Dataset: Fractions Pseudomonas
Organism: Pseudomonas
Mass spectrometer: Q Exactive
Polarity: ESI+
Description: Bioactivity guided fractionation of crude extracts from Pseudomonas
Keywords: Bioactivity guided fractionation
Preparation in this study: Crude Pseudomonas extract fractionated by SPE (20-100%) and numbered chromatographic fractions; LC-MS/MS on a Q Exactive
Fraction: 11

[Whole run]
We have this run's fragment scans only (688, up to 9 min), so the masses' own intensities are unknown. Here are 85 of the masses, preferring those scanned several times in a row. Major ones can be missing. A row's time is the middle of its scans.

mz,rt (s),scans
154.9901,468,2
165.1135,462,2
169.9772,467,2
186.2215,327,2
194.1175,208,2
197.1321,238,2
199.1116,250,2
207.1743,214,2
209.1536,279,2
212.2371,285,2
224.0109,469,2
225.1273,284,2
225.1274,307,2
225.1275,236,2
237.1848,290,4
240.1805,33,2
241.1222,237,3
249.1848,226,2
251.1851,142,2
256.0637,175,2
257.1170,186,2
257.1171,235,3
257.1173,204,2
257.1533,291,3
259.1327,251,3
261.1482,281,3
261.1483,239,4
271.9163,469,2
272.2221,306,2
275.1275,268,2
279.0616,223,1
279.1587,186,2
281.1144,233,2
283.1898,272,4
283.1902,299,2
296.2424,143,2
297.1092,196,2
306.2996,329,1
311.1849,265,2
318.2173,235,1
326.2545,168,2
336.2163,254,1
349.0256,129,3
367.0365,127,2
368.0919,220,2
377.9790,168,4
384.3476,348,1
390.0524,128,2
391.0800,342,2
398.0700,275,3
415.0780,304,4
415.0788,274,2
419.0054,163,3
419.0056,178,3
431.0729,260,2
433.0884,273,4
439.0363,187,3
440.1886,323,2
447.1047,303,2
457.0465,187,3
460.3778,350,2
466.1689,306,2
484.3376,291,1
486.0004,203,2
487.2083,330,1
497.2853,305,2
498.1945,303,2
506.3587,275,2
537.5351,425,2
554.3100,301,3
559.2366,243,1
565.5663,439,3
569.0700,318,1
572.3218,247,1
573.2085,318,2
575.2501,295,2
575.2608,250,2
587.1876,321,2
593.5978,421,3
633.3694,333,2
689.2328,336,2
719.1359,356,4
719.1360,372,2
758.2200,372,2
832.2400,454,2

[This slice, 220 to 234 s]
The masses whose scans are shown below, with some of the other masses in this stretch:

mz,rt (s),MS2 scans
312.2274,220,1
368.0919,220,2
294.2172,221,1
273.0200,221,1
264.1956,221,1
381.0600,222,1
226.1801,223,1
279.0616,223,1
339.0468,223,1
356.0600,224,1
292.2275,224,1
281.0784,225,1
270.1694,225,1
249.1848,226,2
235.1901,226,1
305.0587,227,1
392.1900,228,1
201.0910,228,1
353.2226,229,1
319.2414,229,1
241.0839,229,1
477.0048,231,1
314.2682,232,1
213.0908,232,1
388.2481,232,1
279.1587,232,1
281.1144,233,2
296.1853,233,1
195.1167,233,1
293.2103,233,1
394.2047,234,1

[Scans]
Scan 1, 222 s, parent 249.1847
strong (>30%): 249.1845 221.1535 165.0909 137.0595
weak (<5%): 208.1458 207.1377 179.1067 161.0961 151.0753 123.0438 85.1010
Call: Ion formula C16H25O2+; adduct and structure open.
Fragment ions:
- 249.1845: precursor
- 221.1535: C14H21O2+ (C2H4 lost)
- 207.1377: C13H19O2+ (C3H6 lost)
- 179.1067: C11H15O2+ (C5H10 lost)
- 165.0909: C10H13O2+ (C6H12 lost)
- 161.0961: C11H13O+ (C5H12O lost)
- 151.0753: C9H11O2+ (C7H14 lost)
- 137.0595: C8H9O2+
- 85.1010: C6H13+

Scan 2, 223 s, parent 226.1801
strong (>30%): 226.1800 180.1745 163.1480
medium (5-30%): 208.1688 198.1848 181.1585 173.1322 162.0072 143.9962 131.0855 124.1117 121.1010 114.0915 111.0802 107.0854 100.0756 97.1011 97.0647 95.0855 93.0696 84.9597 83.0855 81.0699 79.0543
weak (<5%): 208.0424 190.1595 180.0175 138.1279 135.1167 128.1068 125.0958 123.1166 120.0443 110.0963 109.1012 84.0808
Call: Ion formula C13H24NO2+; adduct and structure open.
Fragment ions:
- 226.1800: precursor
- 208.1688: C13H22NO+ (H2O lost)
- 198.1848: C12H24NO+ (CO lost)
- 190.1595: C13H20N+ (2 H2O lost)
- 181.1585: C12H21O+ (CH3NO lost)
- 180.1745: C12H22N+ (CH2O2 lost)
- 173.1322: C13H17+ (2 H2O + NH3 lost)
- 163.1480: C12H19+ (CH5NO2 lost)
- 138.1279: C9H16N+ (C4H8O2 lost)
- 135.1167: C10H15+ (C3H9NO2 lost)
- 131.0855: C10H11+
- 125.0958: C8H13O+
- 124.1117: C8H14N+
- 123.1166: C9H15+
- 121.1010: C9H13+
- 114.0915: C6H12NO+
- 111.0802: C7H11O+
- 110.0963: C7H12N+
- 109.1012: C8H13+
- 107.0854: C8H11+
- 100.0756: C5H10NO+
- 97.1011: C7H13+
- 97.0647: C6H9O+
- 95.0855: C7H11+
- 93.0696: C7H9+
- 83.0855: C6H11+
- 81.0699: C6H9+
- 79.0543: C6H7+
Chance of each structure:
- 13-amino-13-oxotridecanoic acid, NC(=O)CCCCCCCCCCCC(=O)O as [M+H-H2O]+ (in silico): 0.07
- 12-cyanododecanoic acid, N#CCCCCCCCCCCCC(=O)O as [M+H]+: 0.04
- something else: 0.89

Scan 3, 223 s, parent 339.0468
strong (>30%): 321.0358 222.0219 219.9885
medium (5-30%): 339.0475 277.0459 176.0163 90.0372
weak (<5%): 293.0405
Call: Ion formula probably C14H15N2O4S2+.
Fragment ions:
- 339.0475: precursor
- 321.0358: C14H13N2O3S2+ (H2O lost)
- 277.0459: C13H13N2OS2+ (CH2O3 lost)
- 222.0219: C10H8NO3S+
- 219.9885: C10H6NOS2+
- 176.0163: C9H6NOS+
- 90.0372: C3H8NS+

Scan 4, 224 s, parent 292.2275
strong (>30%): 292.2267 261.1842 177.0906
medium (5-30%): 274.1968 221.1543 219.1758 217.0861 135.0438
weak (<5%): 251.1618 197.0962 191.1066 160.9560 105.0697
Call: Ion formula probably C18H30NO2+.
Fragment ions:
- 292.2267: precursor
- 261.1842: C17H25O2+ (CH5N lost)
- 221.1543: C14H21O2+ (C4H9N lost)
- 191.1066: C12H15O2+
- 177.0906: C11H13O2+
- 135.0438: C8H7O2+
- 105.0697: C8H9+

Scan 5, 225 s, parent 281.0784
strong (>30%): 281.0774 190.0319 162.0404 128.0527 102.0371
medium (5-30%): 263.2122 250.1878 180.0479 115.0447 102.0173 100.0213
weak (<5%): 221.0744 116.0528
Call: [M+H]+ of C13H16N2OS2; best candidate, uncertain: CN1CCSC1C1CSC(c2ccccc2O)=N1.
Fragment ions:
- 281.0774: precursor
- 190.0319: C10H8NOS+ (C3H9NS lost)
- 180.0479: C9H10NOS+
- 162.0404: C6H12NS2+
- 128.0527: C6H10NS+
- 102.0371: C4H8NS+
- 100.0213: C4H6NS+
Chance of each structure for C13H16N2OS2 [M+H]+:
- CN1CCSC1C1CSC(c2ccccc2O)=N1: 0.67
- something else: 0.33

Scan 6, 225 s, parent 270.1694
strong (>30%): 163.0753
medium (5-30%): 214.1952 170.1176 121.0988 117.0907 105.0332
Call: Ion C14H24NO4+, likely [M+NH4]+ of C14H20O4; structure open. Some main peaks are unassigned, so the spectrum may be mixed.

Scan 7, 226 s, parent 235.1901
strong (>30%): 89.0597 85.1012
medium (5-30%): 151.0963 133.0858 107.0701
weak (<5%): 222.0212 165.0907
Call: Ion C12H27O4+, likely [M+H]+ of C12H26O4; structure open.
Fragment ions:
- 151.0963: C6H15O4+ (C6H12 lost)
- 133.0858: C6H13O3+
- 107.0701: C4H11O3+
- 89.0597: C4H9O2+
- 85.1012: C6H13+
Chance of each structure for C12H26O4 [M+H]+:
- 2-[2-(2-hexoxyethoxy)ethoxy]ethanol, CCCCCCOCCOCCOCCO: 0.55
- 2-[2-[2-(4-methylpentoxy)ethoxy]ethoxy]ethanol, CC(C)CCCOCCOCCOCCO: 0.11
- CCC(C)CCOCCOCCOCCO (in silico): 0.03
- something else: 0.31

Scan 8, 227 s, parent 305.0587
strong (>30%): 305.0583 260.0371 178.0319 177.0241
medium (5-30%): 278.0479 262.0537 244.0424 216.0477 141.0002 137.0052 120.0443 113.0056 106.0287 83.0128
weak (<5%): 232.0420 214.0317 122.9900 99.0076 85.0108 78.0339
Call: Ion C14H13N2O4S+, likely [M+H]+ of C14H12N2O4S; structure open.
Fragment ions:
- 305.0583: precursor
- 278.0479: C13H12NO4S+ (HCN lost)
- 262.0537: C13H12NO3S+ (HNCO lost)
- 260.0371: C13H10NO3S+ (CH3NO lost)
- 244.0424: C13H10NO2S+ (CH3NO2 lost)
- 216.0477: C12H10NOS+ (C2H3NO3 lost)
- 178.0319: C9H8NOS+
- 177.0241: C9H7NOS+•
- 141.0002: C6H5O2S+
- 137.0052: C7H5OS+
- 120.0443: C7H6NO+
- 113.0056: C5H5OS+
- 106.0287: C6H4NO+
- 99.0076: C4H3O3+
- 83.0128: C4H3O2+

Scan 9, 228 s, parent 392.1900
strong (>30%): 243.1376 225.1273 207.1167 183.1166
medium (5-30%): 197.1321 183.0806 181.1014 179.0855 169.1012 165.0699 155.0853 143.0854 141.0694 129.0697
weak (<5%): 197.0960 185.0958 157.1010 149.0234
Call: Ion formula probably C21H30NO4S+.
Fragment ions:
- 243.1376: C16H19O2+
- 225.1273: C16H17O+
- 207.1167: C16H15+
- 197.1321: C15H17+
- 183.1166: C14H15+
- 183.0806: C13H11O+
- 181.1014: C14H13+
- 179.0855: C14H11+
- 169.1012: C13H13+
- 165.0699: C13H9+
- 155.0853: C12H11+
- 143.0854: C11H11+
- 141.0694: C11H9+
- 129.0697: C10H9+

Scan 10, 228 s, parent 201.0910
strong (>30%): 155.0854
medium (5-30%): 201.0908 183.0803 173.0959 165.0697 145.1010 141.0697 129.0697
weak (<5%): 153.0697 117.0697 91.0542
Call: Ion formula C13H13O2+; adduct and structure open.
Fragment ions:
- 201.0908: precursor
- 183.0803: C13H11O+ (H2O lost)
- 173.0959: C12H13O+ (CO lost)
- 165.0697: C13H9+ (2 H2O lost)
- 155.0854: C12H11+ (CH2O2 lost)
- 153.0697: C12H9+ (CH4O2 lost)
- 145.1010: C11H13+ (C2O2 lost)
- 141.0697: C11H9+ (C2H4O2 lost)
- 129.0697: C10H9+ (C3H4O2 lost)

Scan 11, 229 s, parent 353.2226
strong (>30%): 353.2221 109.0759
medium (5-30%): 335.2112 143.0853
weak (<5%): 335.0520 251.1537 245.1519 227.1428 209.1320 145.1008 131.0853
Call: Ion formula C22H29N2O2+; adduct and structure open.
Fragment ions:
- 353.2221: precursor
- 335.2112: C22H27N2O+ (H2O lost)
- 209.1320: C16H17+
- 143.0853: C11H11+
- 131.0853: C10H11+
- 109.0759: C6H9N2+

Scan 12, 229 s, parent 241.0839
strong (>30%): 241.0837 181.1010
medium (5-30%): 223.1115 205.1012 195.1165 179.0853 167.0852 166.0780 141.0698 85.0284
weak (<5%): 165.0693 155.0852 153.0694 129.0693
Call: Ion formula probably C13H14NaO3+. This ion alone may not settle the call. Some main peaks are unassigned, so the spectrum may be mixed.

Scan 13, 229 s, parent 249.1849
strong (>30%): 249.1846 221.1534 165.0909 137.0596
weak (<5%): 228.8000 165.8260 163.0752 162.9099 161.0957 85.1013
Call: Ion C16H25O2+, likely [M+H]+ of C16H24O2; structure open.
Fragment ions:
- 249.1846: precursor
- 221.1534: C14H21O2+ (C2H4 lost)
- 165.0909: C10H13O2+ (C6H12 lost)
- 163.0752: C10H11O2+ (C6H14 lost)
- 161.0957: C11H13O+ (C5H12O lost)
- 137.0596: C8H9O2+
- 85.1013: C6H13+
Chance of each structure for C16H24O2 [M+H]+:
- 2-hexyl-6-methoxy-4-prop-2-enylphenol, C=CCc1cc(CCCCCC)c(O)c(OC)c1: 0.23
- 3-hexyl-2-methoxy-4-prop-2-enylphenol, C=CCc1ccc(O)c(OC)c1CCCCCC: 0.04
- something else: 0.73

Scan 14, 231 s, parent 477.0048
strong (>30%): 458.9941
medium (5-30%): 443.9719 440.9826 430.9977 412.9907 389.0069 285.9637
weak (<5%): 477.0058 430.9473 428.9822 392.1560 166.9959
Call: Losses from the precursor: H2O to 458.9941, 2 H2O to 440.9826, CH2O2 to 430.9977.

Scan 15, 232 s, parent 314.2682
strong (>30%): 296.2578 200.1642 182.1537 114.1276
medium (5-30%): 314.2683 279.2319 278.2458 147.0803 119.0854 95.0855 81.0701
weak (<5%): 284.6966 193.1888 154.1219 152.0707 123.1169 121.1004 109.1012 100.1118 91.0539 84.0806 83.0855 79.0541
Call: Ion formula C18H36NO3+; adduct and structure open.
Fragment ions:
- 314.2683: precursor
- 296.2578: C18H34NO2+ (H2O lost)
- 279.2319: C18H31O2+ (H2O + NH3 lost)
- 200.1642: C11H22NO2+
- 182.1537: C11H20NO+
- 147.0803: C10H11O+
- 119.0854: C9H11+
- 114.1276: C7H16N+
- 95.0855: C7H11+
- 81.0701: C6H9+

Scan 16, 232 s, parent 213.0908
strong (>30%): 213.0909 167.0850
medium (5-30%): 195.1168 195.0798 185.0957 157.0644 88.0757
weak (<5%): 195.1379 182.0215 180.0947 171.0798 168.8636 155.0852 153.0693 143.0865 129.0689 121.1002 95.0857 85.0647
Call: Ion formula C14H13O2+; adduct and structure open.
Fragment ions:
- 213.0909: precursor
- 195.0798: C14H11O+ (H2O lost)
- 185.0957: C13H13O+ (CO lost)
- 171.0798: C12H11O+ (C2H2O lost)
- 167.0850: C13H11+ (CH2O2 lost)
- 157.0644: C11H9O+ (C3H4O lost)
- 155.0852: C12H11+ (C2H2O2 lost)
- 153.0693: C12H9+ (C2H4O2 lost)
- 129.0689: C10H9+ (C4H4O2 lost)

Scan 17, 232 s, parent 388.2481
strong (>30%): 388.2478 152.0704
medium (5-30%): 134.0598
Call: Ion formula C23H34NO4+; adduct and structure open.
Fragment ions:
- 388.2478: precursor
- 152.0704: C8H10NO2+
- 134.0598: C8H8NO+

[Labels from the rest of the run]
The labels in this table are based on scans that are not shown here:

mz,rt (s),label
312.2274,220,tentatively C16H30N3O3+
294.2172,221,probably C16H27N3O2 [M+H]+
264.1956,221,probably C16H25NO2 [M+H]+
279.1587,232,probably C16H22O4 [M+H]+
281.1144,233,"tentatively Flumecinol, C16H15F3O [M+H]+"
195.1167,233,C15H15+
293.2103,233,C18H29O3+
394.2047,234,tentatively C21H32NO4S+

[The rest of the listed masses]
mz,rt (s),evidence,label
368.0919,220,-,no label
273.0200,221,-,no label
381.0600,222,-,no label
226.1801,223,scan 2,C13H24NO2+
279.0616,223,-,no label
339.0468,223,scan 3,tentatively C14H15N2O4S2+
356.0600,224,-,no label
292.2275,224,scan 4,tentatively C18H30NO2+
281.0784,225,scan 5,"tentatively CN1CCSC1C1CSC(c2ccccc2O)=N1, C13H16N2OS2 [M+H]+"
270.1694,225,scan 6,probably C14H20O4 [M+NH4]+ (the spectrum may be mixed)
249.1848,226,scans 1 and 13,probably C16H24O2 [M+H]+
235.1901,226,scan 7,probably C12H26O4 [M+H]+
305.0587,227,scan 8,probably C14H12N2O4S [M+H]+
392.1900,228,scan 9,tentatively C21H30NO4S+
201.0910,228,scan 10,C13H13O2+
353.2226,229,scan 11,C22H29N2O2+
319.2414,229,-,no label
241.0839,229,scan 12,tentatively C13H14NaO3+ (the spectrum may be mixed)
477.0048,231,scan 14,no label
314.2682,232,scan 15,C18H36NO3+
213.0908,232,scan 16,C14H13O2+
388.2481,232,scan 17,C23H34NO4+
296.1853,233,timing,probably [M+NH4]+ of the molecule that gives 279.1587 (C16H22O4)

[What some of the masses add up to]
- At 232 s, 2 masses probably come from one molecule, C16H22O4: 279.1587 [M+H]+ and 296.1853 [M+NH4]+.